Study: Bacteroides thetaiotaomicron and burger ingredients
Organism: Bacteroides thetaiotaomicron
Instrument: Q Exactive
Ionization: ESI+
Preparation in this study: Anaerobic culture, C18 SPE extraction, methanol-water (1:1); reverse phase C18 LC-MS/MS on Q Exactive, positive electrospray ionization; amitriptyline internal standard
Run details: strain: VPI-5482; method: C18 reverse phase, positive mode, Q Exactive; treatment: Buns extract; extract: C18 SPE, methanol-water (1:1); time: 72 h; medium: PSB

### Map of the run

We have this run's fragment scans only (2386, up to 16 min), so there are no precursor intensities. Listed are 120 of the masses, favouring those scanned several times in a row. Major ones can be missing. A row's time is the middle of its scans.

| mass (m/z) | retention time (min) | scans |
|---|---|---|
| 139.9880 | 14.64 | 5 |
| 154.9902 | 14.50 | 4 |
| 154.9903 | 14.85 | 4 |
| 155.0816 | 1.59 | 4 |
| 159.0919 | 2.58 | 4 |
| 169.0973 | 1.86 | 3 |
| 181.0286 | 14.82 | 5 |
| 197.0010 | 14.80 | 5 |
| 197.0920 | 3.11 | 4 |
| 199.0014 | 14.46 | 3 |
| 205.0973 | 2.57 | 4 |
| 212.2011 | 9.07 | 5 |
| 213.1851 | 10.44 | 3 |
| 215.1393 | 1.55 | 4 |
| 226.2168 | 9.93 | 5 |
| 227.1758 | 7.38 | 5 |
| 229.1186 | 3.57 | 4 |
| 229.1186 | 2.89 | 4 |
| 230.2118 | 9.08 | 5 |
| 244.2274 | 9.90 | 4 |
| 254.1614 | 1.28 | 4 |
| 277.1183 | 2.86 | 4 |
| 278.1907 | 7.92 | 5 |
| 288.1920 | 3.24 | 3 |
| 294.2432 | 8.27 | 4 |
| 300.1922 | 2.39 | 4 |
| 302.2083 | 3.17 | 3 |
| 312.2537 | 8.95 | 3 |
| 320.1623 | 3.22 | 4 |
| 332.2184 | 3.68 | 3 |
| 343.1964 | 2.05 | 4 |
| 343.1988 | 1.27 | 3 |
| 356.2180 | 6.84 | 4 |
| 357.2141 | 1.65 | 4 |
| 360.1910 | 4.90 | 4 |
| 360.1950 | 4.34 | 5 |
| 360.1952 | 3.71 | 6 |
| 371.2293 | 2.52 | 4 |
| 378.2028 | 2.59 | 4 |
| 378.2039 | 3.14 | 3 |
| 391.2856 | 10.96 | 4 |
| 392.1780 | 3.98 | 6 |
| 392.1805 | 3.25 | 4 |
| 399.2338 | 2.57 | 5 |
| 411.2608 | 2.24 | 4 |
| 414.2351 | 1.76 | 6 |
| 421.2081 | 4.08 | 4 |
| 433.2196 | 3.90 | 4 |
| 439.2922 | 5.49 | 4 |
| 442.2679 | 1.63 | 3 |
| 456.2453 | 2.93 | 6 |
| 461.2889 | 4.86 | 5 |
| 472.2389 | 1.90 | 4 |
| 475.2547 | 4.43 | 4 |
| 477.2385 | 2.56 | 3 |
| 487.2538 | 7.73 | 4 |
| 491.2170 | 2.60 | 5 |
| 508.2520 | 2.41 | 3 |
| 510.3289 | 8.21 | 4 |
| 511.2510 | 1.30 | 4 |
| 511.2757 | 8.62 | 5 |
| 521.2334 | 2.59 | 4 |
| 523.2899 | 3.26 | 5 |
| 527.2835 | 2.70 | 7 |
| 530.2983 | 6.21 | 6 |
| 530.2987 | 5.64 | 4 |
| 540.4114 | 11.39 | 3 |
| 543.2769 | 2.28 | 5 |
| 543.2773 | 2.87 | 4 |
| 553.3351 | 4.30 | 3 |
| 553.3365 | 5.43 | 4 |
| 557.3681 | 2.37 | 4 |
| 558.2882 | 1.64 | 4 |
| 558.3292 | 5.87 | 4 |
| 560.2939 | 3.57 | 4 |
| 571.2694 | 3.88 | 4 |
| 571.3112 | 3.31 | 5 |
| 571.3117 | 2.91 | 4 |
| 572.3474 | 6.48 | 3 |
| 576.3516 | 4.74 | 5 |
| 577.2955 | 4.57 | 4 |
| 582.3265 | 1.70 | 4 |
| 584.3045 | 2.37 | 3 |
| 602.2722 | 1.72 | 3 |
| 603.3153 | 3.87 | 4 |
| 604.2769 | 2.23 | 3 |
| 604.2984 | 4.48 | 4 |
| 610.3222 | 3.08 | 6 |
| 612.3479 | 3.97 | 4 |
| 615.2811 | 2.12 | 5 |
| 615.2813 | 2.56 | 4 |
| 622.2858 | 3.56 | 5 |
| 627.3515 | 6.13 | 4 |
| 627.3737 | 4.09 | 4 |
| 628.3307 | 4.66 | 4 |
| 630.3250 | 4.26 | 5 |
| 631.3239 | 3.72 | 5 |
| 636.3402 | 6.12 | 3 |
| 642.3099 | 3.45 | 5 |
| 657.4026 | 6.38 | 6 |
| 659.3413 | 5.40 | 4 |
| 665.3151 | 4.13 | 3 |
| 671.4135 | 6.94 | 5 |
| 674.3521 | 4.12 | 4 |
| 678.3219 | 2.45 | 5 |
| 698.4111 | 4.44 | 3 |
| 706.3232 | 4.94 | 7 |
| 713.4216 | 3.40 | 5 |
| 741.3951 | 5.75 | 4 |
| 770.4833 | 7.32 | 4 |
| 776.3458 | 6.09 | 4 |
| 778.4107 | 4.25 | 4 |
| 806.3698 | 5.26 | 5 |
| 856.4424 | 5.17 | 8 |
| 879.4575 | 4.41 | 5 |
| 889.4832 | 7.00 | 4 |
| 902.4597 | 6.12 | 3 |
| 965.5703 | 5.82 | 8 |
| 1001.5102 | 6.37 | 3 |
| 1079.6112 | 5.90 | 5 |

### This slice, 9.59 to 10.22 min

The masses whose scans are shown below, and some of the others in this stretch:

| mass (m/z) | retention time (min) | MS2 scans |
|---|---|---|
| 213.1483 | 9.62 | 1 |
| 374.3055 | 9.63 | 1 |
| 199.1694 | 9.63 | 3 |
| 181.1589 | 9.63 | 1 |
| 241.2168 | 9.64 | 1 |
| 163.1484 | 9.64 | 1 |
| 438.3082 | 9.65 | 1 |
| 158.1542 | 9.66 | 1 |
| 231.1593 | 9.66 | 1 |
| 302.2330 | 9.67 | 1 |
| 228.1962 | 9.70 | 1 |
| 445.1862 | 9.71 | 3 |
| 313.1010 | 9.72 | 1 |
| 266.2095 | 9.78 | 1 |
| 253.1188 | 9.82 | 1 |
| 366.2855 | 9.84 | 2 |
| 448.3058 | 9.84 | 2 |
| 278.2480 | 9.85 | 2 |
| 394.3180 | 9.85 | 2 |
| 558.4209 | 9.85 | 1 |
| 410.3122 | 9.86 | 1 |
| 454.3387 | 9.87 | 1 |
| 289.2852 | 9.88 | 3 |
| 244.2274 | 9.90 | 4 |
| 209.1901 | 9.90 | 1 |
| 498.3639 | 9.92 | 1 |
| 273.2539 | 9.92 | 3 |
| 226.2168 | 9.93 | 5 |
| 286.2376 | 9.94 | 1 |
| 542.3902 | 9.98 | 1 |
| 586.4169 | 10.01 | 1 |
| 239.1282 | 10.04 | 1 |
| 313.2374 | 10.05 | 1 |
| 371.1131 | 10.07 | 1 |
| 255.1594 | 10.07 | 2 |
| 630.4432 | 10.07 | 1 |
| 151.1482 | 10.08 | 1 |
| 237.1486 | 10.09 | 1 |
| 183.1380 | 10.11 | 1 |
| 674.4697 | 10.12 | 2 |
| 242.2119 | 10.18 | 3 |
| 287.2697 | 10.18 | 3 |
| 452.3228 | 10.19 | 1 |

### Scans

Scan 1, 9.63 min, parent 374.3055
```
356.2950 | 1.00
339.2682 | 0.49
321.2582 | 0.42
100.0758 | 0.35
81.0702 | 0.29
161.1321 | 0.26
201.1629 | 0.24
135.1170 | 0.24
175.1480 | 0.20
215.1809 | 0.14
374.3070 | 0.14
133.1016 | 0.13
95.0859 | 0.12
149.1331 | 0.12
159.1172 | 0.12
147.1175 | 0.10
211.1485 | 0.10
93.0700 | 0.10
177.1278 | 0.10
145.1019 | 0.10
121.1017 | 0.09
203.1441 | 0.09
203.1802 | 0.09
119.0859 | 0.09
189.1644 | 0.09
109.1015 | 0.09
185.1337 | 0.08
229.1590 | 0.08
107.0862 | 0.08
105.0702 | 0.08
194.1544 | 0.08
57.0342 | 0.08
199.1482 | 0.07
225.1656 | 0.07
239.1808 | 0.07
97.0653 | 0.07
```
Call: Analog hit: ChenoDeoxyCholic acid | CC(CCC(=O)O)C1CCC2C3C(O)CC4CC(O)CCC4(C)C3CCC12C | [M+H-H2O]+ | delta -0.9840 | +HN -O. That gives C24H40NO2+. The link is tentative.
Peak assignments:
81.0702 = C6H9+
93.0700 = C7H9+
95.0859 = C7H11+
100.0758 = C5H10NO+
105.0702 = C8H9+
107.0862 = C8H11+
109.1015 = C8H13+
119.0859 = C9H11+
121.1017 = C9H13+
133.1016 = C10H13+
135.1170 = C10H15+
145.1019 = C11H13+
147.1175 = C11H15+
149.1331 = C11H17+
159.1172 = C12H15+
161.1321 = C12H17+
175.1480 = C13H19+
177.1278 = C12H17O+
189.1644 = C14H21+
194.1544 = C12H20NO+
203.1802 = C15H23+
321.2582 = C24H33+ (loss of 2 H2O + NH3)
339.2682 = C24H35O+ (loss of H2O + NH3)
356.2950 = C24H38NO+ (loss of H2O)
374.3070 = C24H40NO2+ (precursor)

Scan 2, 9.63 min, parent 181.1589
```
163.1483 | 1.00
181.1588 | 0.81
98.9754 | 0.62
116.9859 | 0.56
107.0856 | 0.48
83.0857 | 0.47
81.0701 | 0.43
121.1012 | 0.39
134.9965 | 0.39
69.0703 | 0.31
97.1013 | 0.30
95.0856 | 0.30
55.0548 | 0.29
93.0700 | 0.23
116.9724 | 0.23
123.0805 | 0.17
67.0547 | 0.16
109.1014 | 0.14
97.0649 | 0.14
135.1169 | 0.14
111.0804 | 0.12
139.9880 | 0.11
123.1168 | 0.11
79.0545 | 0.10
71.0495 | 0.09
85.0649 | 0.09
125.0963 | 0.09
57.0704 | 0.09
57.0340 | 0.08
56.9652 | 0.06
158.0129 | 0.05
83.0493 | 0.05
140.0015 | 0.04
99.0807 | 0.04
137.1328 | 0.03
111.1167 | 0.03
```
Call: Ion formula C12H21O+; adduct and structure open.
Peak assignments:
55.0548 = C4H7+
57.0340 = C3H5O+
57.0704 = C4H9+
67.0547 = C5H7+
69.0703 = C5H9+
71.0495 = C4H7O+
79.0545 = C6H7+
81.0701 = C6H9+
83.0493 = C5H7O+ (loss of C7H14)
83.0857 = C6H11+ (loss of C6H10O)
85.0649 = C5H9O+ (loss of C7H12)
93.0700 = C7H9+ (loss of C5H12O)
95.0856 = C7H11+ (loss of C5H10O)
97.0649 = C6H9O+ (loss of C6H12)
97.1013 = C7H13+ (loss of C5H8O)
99.0807 = C6H11O+ (loss of C6H10)
107.0856 = C8H11+ (loss of C4H10O)
109.1014 = C8H13+ (loss of C4H8O)
111.0804 = C7H11O+ (loss of C5H10)
121.1012 = C9H13+ (loss of C3H8O)
123.0805 = C8H11O+ (loss of C4H10)
123.1168 = C9H15+ (loss of C3H6O)
125.0963 = C8H13O+ (loss of C4H8)
135.1169 = C10H15+ (loss of C2H6O)
163.1483 = C12H19+ (loss of H2O)
181.1588 = C12H21O+ (precursor)

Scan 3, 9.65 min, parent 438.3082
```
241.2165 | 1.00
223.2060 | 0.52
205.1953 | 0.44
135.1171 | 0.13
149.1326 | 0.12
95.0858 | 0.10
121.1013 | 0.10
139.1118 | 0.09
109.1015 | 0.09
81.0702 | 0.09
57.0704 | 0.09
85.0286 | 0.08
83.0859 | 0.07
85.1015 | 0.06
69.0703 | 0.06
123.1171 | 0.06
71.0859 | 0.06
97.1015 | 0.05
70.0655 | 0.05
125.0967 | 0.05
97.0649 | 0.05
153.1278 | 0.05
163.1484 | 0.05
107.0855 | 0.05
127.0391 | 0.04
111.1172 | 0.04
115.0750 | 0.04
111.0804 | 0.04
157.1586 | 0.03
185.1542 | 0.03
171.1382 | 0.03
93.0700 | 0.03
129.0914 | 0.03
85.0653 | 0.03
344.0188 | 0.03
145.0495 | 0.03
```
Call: Likely formula C21H40O8 ([M+NH4]+, ion C21H44NO8+).
Peak assignments:
57.0704 = C4H9+
69.0703 = C5H9+
71.0859 = C5H11+
81.0702 = C6H9+
83.0859 = C6H11+
85.0286 = C4H5O2+
85.1015 = C6H13+
95.0858 = C7H11+
97.0649 = C6H9O+
97.1015 = C7H13+
107.0855 = C8H11+
109.1015 = C8H13+
121.1013 = C9H13+
123.1171 = C9H15+
125.0967 = C8H13O+
135.1171 = C10H15+
139.1118 = C9H15O+
149.1326 = C11H17+
153.1278 = C10H17O+
163.1484 = C12H19+
205.1953 = C15H25+
223.2060 = C15H27O+
241.2165 = C15H29O2+

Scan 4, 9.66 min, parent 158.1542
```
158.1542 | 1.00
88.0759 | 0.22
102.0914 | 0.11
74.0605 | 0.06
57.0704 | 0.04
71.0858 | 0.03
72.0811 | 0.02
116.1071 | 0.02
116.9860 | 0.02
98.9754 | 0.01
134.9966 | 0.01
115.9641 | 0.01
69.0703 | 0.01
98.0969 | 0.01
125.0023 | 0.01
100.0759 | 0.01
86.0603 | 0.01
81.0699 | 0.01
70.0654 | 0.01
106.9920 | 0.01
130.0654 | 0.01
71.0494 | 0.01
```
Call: Ion formula C9H20NO+; adduct and structure open.
Peak assignments:
57.0704 = C4H9+
69.0703 = C5H9+ (loss of C4H11NO)
71.0858 = C5H11+ (loss of C4H9NO)
72.0811 = C4H10N+ (loss of C5H10O)
74.0605 = C3H8NO+ (loss of C6H12)
88.0759 = C4H10NO+ (loss of C5H10)
102.0914 = C5H12NO+ (loss of C4H8)
116.1071 = C6H14NO+ (loss of C3H6)
158.1542 = C9H20NO+ (precursor)

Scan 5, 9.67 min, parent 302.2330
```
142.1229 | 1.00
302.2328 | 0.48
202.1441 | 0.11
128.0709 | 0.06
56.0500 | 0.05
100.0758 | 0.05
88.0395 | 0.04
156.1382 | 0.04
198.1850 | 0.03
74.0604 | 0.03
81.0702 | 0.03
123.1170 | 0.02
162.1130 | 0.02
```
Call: Ion formula C16H32NO4+; adduct and structure open.
Peak assignments:
56.0500 = C3H6N+
88.0395 = C3H6NO2+
100.0758 = C5H10NO+
128.0709 = C6H10NO2+
142.1229 = C8H16NO+
202.1441 = C10H20NO3+
302.2328 = C16H32NO4+ (precursor)

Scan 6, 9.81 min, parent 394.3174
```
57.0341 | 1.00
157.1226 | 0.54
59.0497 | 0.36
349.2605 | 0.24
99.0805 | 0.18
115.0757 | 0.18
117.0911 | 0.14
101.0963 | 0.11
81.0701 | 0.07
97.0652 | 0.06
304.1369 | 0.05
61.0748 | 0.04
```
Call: Likely formula C20H40O6 ([M+NH4]+, ion C20H44NO6+). Likely class: Organooxygen compounds.
Peak assignments:
57.0341 = C3H5O+
59.0497 = C3H7O+
81.0701 = C6H9+
97.0652 = C6H9O+
99.0805 = C6H11O+
101.0963 = C6H13O+
115.0757 = C6H11O2+
117.0911 = C6H13O2+
157.1226 = C9H17O2+
Ranked candidates for C20H40O6 [M+NH4]+:
0.08 C=CCOCC(C)OCC(C)OCC(C)OCC(C)OCC(C)OCC (in silico)
0.04 C=CCOC(C)COC(C)COC(C)COC(C)COC(C)COCC (in silico)
0.88 something else

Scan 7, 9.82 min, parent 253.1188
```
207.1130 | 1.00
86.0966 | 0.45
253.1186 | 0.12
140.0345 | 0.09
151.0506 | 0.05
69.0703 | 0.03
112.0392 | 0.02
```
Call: Likely formula C12H16N2O4 ([M+H]+, ion C12H17N2O4+). Likely class: Carboxylic acids and derivatives.
Peak assignments:
86.0966 = C5H12N+
140.0345 = C6H6NO3+
151.0506 = C7H7N2O2+
207.1130 = C11H15N2O2+ (loss of CH2O2)
253.1186 = C12H17N2O4+ (precursor)
Ranked candidates for C12H16N2O4 [M+H]+:
0.16 CCC(C)C(NC(=O)c1ncccc1O)C(=O)O
0.84 something else

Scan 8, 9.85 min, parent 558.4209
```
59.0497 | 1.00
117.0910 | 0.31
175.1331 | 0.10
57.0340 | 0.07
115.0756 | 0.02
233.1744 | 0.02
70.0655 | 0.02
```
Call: [M+NH4]+ of C27H56O10: PPG (9), CC(O)COC(C)COC(C)COC(C)COC(C)COC(C)COC(C)COC(C)COC(C)CO.
Peak assignments:
57.0340 = C3H5O+
59.0497 = C3H7O+
117.0910 = C6H13O2+
175.1331 = C9H19O3+
Ranked candidates for C27H56O10 [M+NH4]+:
0.97 PPG (9), CC(O)COC(C)COC(C)COC(C)COC(C)COC(C)COC(C)COC(C)COC(C)CO
0.03 something else

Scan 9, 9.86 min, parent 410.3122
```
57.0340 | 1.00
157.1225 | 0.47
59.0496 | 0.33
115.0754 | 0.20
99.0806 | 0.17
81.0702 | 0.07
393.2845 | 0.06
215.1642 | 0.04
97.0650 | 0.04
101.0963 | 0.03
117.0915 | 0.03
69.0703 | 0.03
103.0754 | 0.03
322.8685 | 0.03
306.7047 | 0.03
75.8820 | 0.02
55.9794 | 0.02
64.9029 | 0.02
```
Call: Likely formula C20H40O7 ([M+NH4]+, ion C20H44NO7+). Likely class: Organooxygen compounds.
Peak assignments:
57.0340 = C3H5O+
59.0496 = C3H7O+
81.0702 = C6H9+
97.0650 = C6H9O+
99.0806 = C6H11O+
115.0754 = C6H11O2+
157.1225 = C9H17O2+
215.1642 = C12H23O3+
393.2845 = C20H41O7+ (loss of NH3)
Ranked candidates for C20H40O7 [M+NH4]+:
0.05 C=COC(C)COC(C)COC(C)COC(C)COC(C)COC(C)CO
0.04 C=COCC(C)OCC(C)OCC(C)OCC(C)OCC(C)OCC(C)O
0.03 C=CCOCC(C)OCC(C)OCC(C)OCC(C)OCC(C)OCCO (in silico)
0.88 something else

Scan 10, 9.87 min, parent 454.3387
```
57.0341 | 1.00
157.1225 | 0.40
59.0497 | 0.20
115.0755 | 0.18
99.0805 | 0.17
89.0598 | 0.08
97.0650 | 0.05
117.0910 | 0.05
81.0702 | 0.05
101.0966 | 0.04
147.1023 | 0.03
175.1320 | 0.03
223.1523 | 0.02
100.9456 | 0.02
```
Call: Likely formula C22H44O8 ([M+NH4]+, ion C22H48NO8+). Likely class: Organooxygen compounds.
Peak assignments:
57.0341 = C3H5O+
59.0497 = C3H7O+
81.0702 = C6H9+
89.0598 = C4H9O2+
97.0650 = C6H9O+
99.0805 = C6H11O+
101.0966 = C6H13O+
115.0755 = C6H11O2+
117.0910 = C6H13O2+
157.1225 = C9H17O2+

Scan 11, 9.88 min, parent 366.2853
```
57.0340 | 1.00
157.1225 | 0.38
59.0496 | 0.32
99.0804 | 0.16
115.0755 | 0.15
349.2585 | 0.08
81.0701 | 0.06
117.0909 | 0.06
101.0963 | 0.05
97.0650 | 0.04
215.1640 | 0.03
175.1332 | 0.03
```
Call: Likely formula C18H36O6 ([M+NH4]+, ion C18H40NO6+).
Peak assignments:
57.0340 = C3H5O+
59.0496 = C3H7O+
81.0701 = C6H9+
99.0804 = C6H11O+
101.0963 = C6H13O+
115.0755 = C6H11O2+
117.0909 = C6H13O2+
157.1225 = C9H17O2+
349.2585 = C18H37O6+ (loss of NH3)
Ranked candidates for C18H36O6 [M+NH4]+:
0.38 C=CCOCC(C)OCC(C)OCC(C)OCC(C)OCC(C)O
0.17 C=CCOC(C)COC(C)COC(C)COC(C)COC(C)CO
0.16 CC1COC(C)COC(C)COC(C)COC(C)COC(C)CO1
0.29 something else

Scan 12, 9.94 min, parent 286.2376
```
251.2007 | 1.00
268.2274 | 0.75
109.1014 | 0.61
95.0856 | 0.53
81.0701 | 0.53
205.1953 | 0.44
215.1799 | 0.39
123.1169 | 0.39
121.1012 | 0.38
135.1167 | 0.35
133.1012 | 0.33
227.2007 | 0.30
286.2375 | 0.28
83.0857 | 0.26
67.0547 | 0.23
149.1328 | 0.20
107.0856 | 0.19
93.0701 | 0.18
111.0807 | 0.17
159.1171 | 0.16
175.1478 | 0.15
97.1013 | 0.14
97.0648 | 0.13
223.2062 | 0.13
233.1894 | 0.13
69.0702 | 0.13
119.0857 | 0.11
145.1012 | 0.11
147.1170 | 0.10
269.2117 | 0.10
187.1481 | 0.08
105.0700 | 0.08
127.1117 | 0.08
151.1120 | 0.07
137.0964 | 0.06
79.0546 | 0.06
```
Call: Ion formula C16H32NO3+; adduct and structure open.
Peak assignments:
67.0547 = C5H7+
69.0702 = C5H9+
79.0546 = C6H7+
81.0701 = C6H9+
83.0857 = C6H11+
93.0701 = C7H9+
95.0856 = C7H11+
97.0648 = C6H9O+
97.1013 = C7H13+
105.0700 = C8H9+
107.0856 = C8H11+
109.1014 = C8H13+
111.0807 = C7H11O+
119.0857 = C9H11+
121.1012 = C9H13+
123.1169 = C9H15+
127.1117 = C8H15O+
133.1012 = C10H13+
135.1167 = C10H15+
137.0964 = C9H13O+
145.1012 = C11H13+
147.1170 = C11H15+
149.1328 = C11H17+
151.1120 = C10H15O+
175.1478 = C13H19+
187.1481 = C14H19+
205.1953 = C15H25+
215.1799 = C16H23+
223.2062 = C15H27O+ (loss of CH5NO2)
227.2007 = C14H27O2+ (loss of C2H5NO)
233.1894 = C16H25O+ (loss of 2 H2O + NH3)
251.2007 = C16H27O2+ (loss of H2O + NH3)
268.2274 = C16H30NO2+ (loss of H2O)
269.2117 = C16H29O3+ (loss of NH3)
286.2375 = C16H32NO3+ (precursor)

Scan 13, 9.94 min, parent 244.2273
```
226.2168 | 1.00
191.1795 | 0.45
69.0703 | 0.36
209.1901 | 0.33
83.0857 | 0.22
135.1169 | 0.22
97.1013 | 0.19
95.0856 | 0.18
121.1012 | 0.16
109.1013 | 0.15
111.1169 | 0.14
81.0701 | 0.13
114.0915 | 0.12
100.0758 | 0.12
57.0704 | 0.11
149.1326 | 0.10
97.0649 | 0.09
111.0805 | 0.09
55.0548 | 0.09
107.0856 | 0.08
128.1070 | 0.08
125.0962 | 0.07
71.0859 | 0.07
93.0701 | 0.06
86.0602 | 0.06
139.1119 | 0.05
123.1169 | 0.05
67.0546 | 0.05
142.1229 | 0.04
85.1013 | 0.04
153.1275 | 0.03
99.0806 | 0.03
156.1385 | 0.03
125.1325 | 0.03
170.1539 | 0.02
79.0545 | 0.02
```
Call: Ion formula C14H30NO2+; adduct and structure open.
Peak assignments:
55.0548 = C4H7+
57.0704 = C4H9+
67.0546 = C5H7+
69.0703 = C5H9+
71.0859 = C5H11+
81.0701 = C6H9+
83.0857 = C6H11+
86.0602 = C4H8NO+
93.0701 = C7H9+
95.0856 = C7H11+
97.0649 = C6H9O+
97.1013 = C7H13+
100.0758 = C5H10NO+
107.0856 = C8H11+
109.1013 = C8H13+
111.0805 = C7H11O+
111.1169 = C8H15+
114.0915 = C6H12NO+
121.1012 = C9H13+
123.1169 = C9H15+
125.0962 = C8H13O+
128.1070 = C7H14NO+
149.1326 = C11H17+
191.1795 = C14H23+ (loss of 2 H2O + NH3)
209.1901 = C14H25O+ (loss of H2O + NH3)
226.2168 = C14H28NO+ (loss of H2O)

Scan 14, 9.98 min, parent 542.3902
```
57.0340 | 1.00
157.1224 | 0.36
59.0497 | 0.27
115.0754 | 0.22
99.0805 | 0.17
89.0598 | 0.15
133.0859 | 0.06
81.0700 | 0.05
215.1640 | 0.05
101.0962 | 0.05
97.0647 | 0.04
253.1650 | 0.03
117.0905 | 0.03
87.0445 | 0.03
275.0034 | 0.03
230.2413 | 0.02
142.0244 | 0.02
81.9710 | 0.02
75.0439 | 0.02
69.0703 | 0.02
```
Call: Likely formula C26H52O10 ([M+NH4]+, ion C26H56NO10+). Likely class: Organooxygen compounds.
Peak assignments:
57.0340 = C3H5O+
59.0497 = C3H7O+
81.0700 = C6H9+
89.0598 = C4H9O2+
97.0647 = C6H9O+
99.0805 = C6H11O+
101.0962 = C6H13O+
115.0754 = C6H11O2+
133.0859 = C6H13O3+
157.1224 = C9H17O2+
215.1640 = C12H23O3+
Ranked candidates for C26H52O10 [M+NH4]+:
0.16 C=CCOCC(C)OCC(C)OCC(C)OCC(C)OCC(C)OCCOCCOCCOCCO (in silico)
0.03 C=CCOC(C)COC(C)COC(C)COC(C)COC(C)COCCOCCOCCOCCO (in silico)
0.81 something else

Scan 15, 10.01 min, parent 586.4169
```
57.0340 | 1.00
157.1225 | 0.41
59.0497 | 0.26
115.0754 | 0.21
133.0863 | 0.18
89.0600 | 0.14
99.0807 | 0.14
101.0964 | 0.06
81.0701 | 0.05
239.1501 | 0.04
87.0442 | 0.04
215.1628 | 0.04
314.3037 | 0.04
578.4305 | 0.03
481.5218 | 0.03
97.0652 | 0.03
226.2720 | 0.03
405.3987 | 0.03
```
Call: Likely formula C28H56O11 ([M+NH4]+, ion C28H60NO11+).
Peak assignments:
57.0340 = C3H5O+
59.0497 = C3H7O+
81.0701 = C6H9+
87.0442 = C4H7O2+
89.0600 = C4H9O2+
99.0807 = C6H11O+
101.0964 = C6H13O+
115.0754 = C6H11O2+
133.0863 = C6H13O3+
157.1225 = C9H17O2+
239.1501 = C10H23O6+
Ranked candidates for C28H56O11 [M+NH4]+:
0.16 C=CCOCC(C)OCC(C)OCC(C)OCC(C)OCC(C)OCCOCCOCCOCCOCCO (in silico)
0.84 something else

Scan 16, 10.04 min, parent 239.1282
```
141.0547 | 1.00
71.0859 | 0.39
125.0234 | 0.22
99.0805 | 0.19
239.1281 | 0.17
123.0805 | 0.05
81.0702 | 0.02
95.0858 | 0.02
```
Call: Likely formula C13H18O4 ([M+H]+, ion C13H19O4+).
Peak assignments:
71.0859 = C5H11+
99.0805 = C6H11O+
123.0805 = C8H11O+
125.0234 = C6H5O3+
141.0547 = C7H9O3+ (loss of C6H10O)
239.1281 = C13H19O4+ (precursor)
Ranked candidates for C13H18O4 [M+H]+:
0.07 CCCCCC(=O)Cc1cc(OC)cc(=O)o1 (in silico)
0.05 CCCCCC(=O)Cc1cc(O)c(C)c(=O)o1 (in silico)
0.88 something else

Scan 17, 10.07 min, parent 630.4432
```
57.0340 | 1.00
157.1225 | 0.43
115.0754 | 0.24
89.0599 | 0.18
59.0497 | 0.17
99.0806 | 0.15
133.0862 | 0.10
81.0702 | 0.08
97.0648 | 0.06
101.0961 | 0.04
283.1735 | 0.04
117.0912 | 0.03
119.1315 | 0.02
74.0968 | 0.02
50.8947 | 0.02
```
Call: Likely formula C30H60O12 ([M+NH4]+, ion C30H64NO12+). Likely class: Organooxygen compounds.
Peak assignments:
57.0340 = C3H5O+
59.0497 = C3H7O+
81.0702 = C6H9+
89.0599 = C4H9O2+
97.0648 = C6H9O+
99.0806 = C6H11O+
101.0961 = C6H13O+
115.0754 = C6H11O2+
133.0862 = C6H13O3+
157.1225 = C9H17O2+
Ranked candidates for C30H60O12 [M+NH4]+:
0.17 C=CCOCC(C)OCC(C)OCC(C)OCC(C)OCC(C)OCCOCCOCCOCCOCCOCCO (in silico)
0.83 something else

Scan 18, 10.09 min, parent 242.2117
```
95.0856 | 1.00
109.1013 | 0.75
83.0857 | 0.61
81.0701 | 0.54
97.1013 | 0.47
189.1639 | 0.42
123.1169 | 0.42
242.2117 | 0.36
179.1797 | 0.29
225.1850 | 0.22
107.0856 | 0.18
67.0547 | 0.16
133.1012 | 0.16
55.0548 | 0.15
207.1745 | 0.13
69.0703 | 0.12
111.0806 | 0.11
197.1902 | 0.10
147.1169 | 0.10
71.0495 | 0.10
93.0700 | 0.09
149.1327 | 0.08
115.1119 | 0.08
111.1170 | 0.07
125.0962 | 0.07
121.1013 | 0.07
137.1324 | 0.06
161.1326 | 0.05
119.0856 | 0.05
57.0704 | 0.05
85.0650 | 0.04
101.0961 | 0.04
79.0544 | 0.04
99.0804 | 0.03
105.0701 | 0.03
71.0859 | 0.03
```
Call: Ion formula C14H28NO2+; adduct and structure open.
Peak assignments:
55.0548 = C4H7+
57.0704 = C4H9+
67.0547 = C5H7+
69.0703 = C5H9+
71.0495 = C4H7O+
81.0701 = C6H9+
83.0857 = C6H11+
85.0650 = C5H9O+
93.0700 = C7H9+
95.0856 = C7H11+
97.1013 = C7H13+
107.0856 = C8H11+
109.1013 = C8H13+
111.0806 = C7H11O+
111.1170 = C8H15+
115.1119 = C7H15O+
119.0856 = C9H11+
121.1013 = C9H13+
123.1169 = C9H15+
125.0962 = C8H13O+
133.1012 = C10H13+
137.1324 = C10H17+
147.1169 = C11H15+
149.1327 = C11H17+
161.1326 = C12H17+
179.1797 = C13H23+ (loss of CH5NO2)
189.1639 = C14H21+ (loss of 2 H2O + NH3)
197.1902 = C13H25O+ (loss of CH3NO)
207.1745 = C14H23O+ (loss of H2O + NH3)
225.1850 = C14H25O2+ (loss of NH3)
242.2117 = C14H28NO2+ (precursor)

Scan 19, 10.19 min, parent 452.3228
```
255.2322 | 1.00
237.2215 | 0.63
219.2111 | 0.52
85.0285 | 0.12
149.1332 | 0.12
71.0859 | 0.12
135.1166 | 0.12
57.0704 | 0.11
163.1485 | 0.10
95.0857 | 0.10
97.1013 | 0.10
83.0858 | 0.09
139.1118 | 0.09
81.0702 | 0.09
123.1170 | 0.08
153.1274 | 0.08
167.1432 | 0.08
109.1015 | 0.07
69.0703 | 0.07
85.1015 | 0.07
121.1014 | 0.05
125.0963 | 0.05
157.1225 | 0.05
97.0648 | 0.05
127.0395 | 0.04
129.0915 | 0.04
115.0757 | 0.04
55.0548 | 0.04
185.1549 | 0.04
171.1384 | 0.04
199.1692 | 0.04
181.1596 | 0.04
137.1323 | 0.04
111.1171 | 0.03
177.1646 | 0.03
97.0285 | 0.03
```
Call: Likely formula C22H42O8 ([M+NH4]+, ion C22H46NO8+). Likely class: Fatty Acyls.
Peak assignments:
55.0548 = C4H7+
57.0704 = C4H9+
69.0703 = C5H9+
71.0859 = C5H11+
81.0702 = C6H9+
83.0858 = C6H11+
85.0285 = C4H5O2+
85.1015 = C6H13+
95.0857 = C7H11+
97.0648 = C6H9O+
97.1013 = C7H13+
109.1015 = C8H13+
115.0757 = C6H11O2+
121.1014 = C9H13+
123.1170 = C9H15+
125.0963 = C8H13O+
127.0395 = C6H7O3+
129.0915 = C7H13O2+
135.1166 = C10H15+
139.1118 = C9H15O+
149.1332 = C11H17+
153.1274 = C10H17O+
157.1225 = C9H17O2+
163.1485 = C12H19+
167.1432 = C11H19O+
219.2111 = C16H27+
237.2215 = C16H29O+
255.2322 = C16H31O2+

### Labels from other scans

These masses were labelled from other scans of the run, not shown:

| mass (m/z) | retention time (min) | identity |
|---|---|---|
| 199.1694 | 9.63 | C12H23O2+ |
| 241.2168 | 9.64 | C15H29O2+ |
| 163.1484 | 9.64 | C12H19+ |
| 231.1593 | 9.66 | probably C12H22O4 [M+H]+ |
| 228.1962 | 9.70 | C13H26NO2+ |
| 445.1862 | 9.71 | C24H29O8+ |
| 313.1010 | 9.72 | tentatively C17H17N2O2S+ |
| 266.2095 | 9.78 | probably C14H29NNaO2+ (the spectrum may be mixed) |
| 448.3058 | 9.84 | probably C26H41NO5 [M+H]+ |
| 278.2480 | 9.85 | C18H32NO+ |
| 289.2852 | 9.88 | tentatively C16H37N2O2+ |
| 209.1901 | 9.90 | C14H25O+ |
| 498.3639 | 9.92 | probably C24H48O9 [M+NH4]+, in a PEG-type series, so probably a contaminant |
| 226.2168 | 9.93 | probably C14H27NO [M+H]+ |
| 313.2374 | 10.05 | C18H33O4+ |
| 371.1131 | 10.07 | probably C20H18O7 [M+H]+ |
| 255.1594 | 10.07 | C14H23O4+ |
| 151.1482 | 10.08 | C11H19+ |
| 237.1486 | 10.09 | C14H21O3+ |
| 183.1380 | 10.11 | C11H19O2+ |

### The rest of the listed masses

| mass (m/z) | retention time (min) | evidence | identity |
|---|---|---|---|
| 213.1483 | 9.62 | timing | probably [M+H-H2O]+ of the molecule that gives 231.1593 (C12H22O4) |
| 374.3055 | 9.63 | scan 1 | C24H40NO2+ |
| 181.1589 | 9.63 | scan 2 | C12H21O+ |
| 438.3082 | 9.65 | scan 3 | probably C21H40O8 [M+NH4]+ |
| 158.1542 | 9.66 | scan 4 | C9H20NO+ |
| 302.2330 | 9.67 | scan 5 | C16H32NO4+ |
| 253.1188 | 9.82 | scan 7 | probably C12H16N2O4 [M+H]+ |
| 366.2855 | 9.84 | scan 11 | probably C18H36O6 [M+NH4]+, in a PEG-type series, so probably a contaminant |
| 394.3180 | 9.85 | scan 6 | probably C20H40O6 [M+NH4]+ |
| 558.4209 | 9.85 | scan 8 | PPG (9), C27H56O10 [M+NH4]+, usually a lab contaminant |
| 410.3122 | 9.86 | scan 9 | probably C20H40O7 [M+NH4]+, in a PEG-type series, so probably a contaminant |
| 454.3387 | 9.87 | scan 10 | probably C22H44O8 [M+NH4]+, in a PEG-type series, so probably a contaminant |
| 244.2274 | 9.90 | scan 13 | C14H30NO2+ |
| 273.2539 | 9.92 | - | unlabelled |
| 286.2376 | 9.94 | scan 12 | C16H32NO3+ |
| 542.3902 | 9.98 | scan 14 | probably C26H52O10 [M+NH4]+, in a PEG-type series, so probably a contaminant |
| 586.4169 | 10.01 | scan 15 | probably C28H56O11 [M+NH4]+, in a PEG-type series, so probably a contaminant |
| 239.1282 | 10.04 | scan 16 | probably C13H18O4 [M+H]+ |
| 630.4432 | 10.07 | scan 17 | probably C30H60O12 [M+NH4]+, in a PEG-type series, so probably a contaminant |
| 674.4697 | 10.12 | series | likely an ethoxylated polymer, one of a series with steps of C2H4O |
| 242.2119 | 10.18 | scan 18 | C14H28NO2+ |
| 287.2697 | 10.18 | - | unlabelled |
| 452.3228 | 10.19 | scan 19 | probably C22H42O8 [M+NH4]+ |

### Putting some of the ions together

- At 9.66 min, 2 masses probably come from one molecule, C12H22O4: 231.1593 [M+H]+ and 213.1483 [M+H-H2O]+.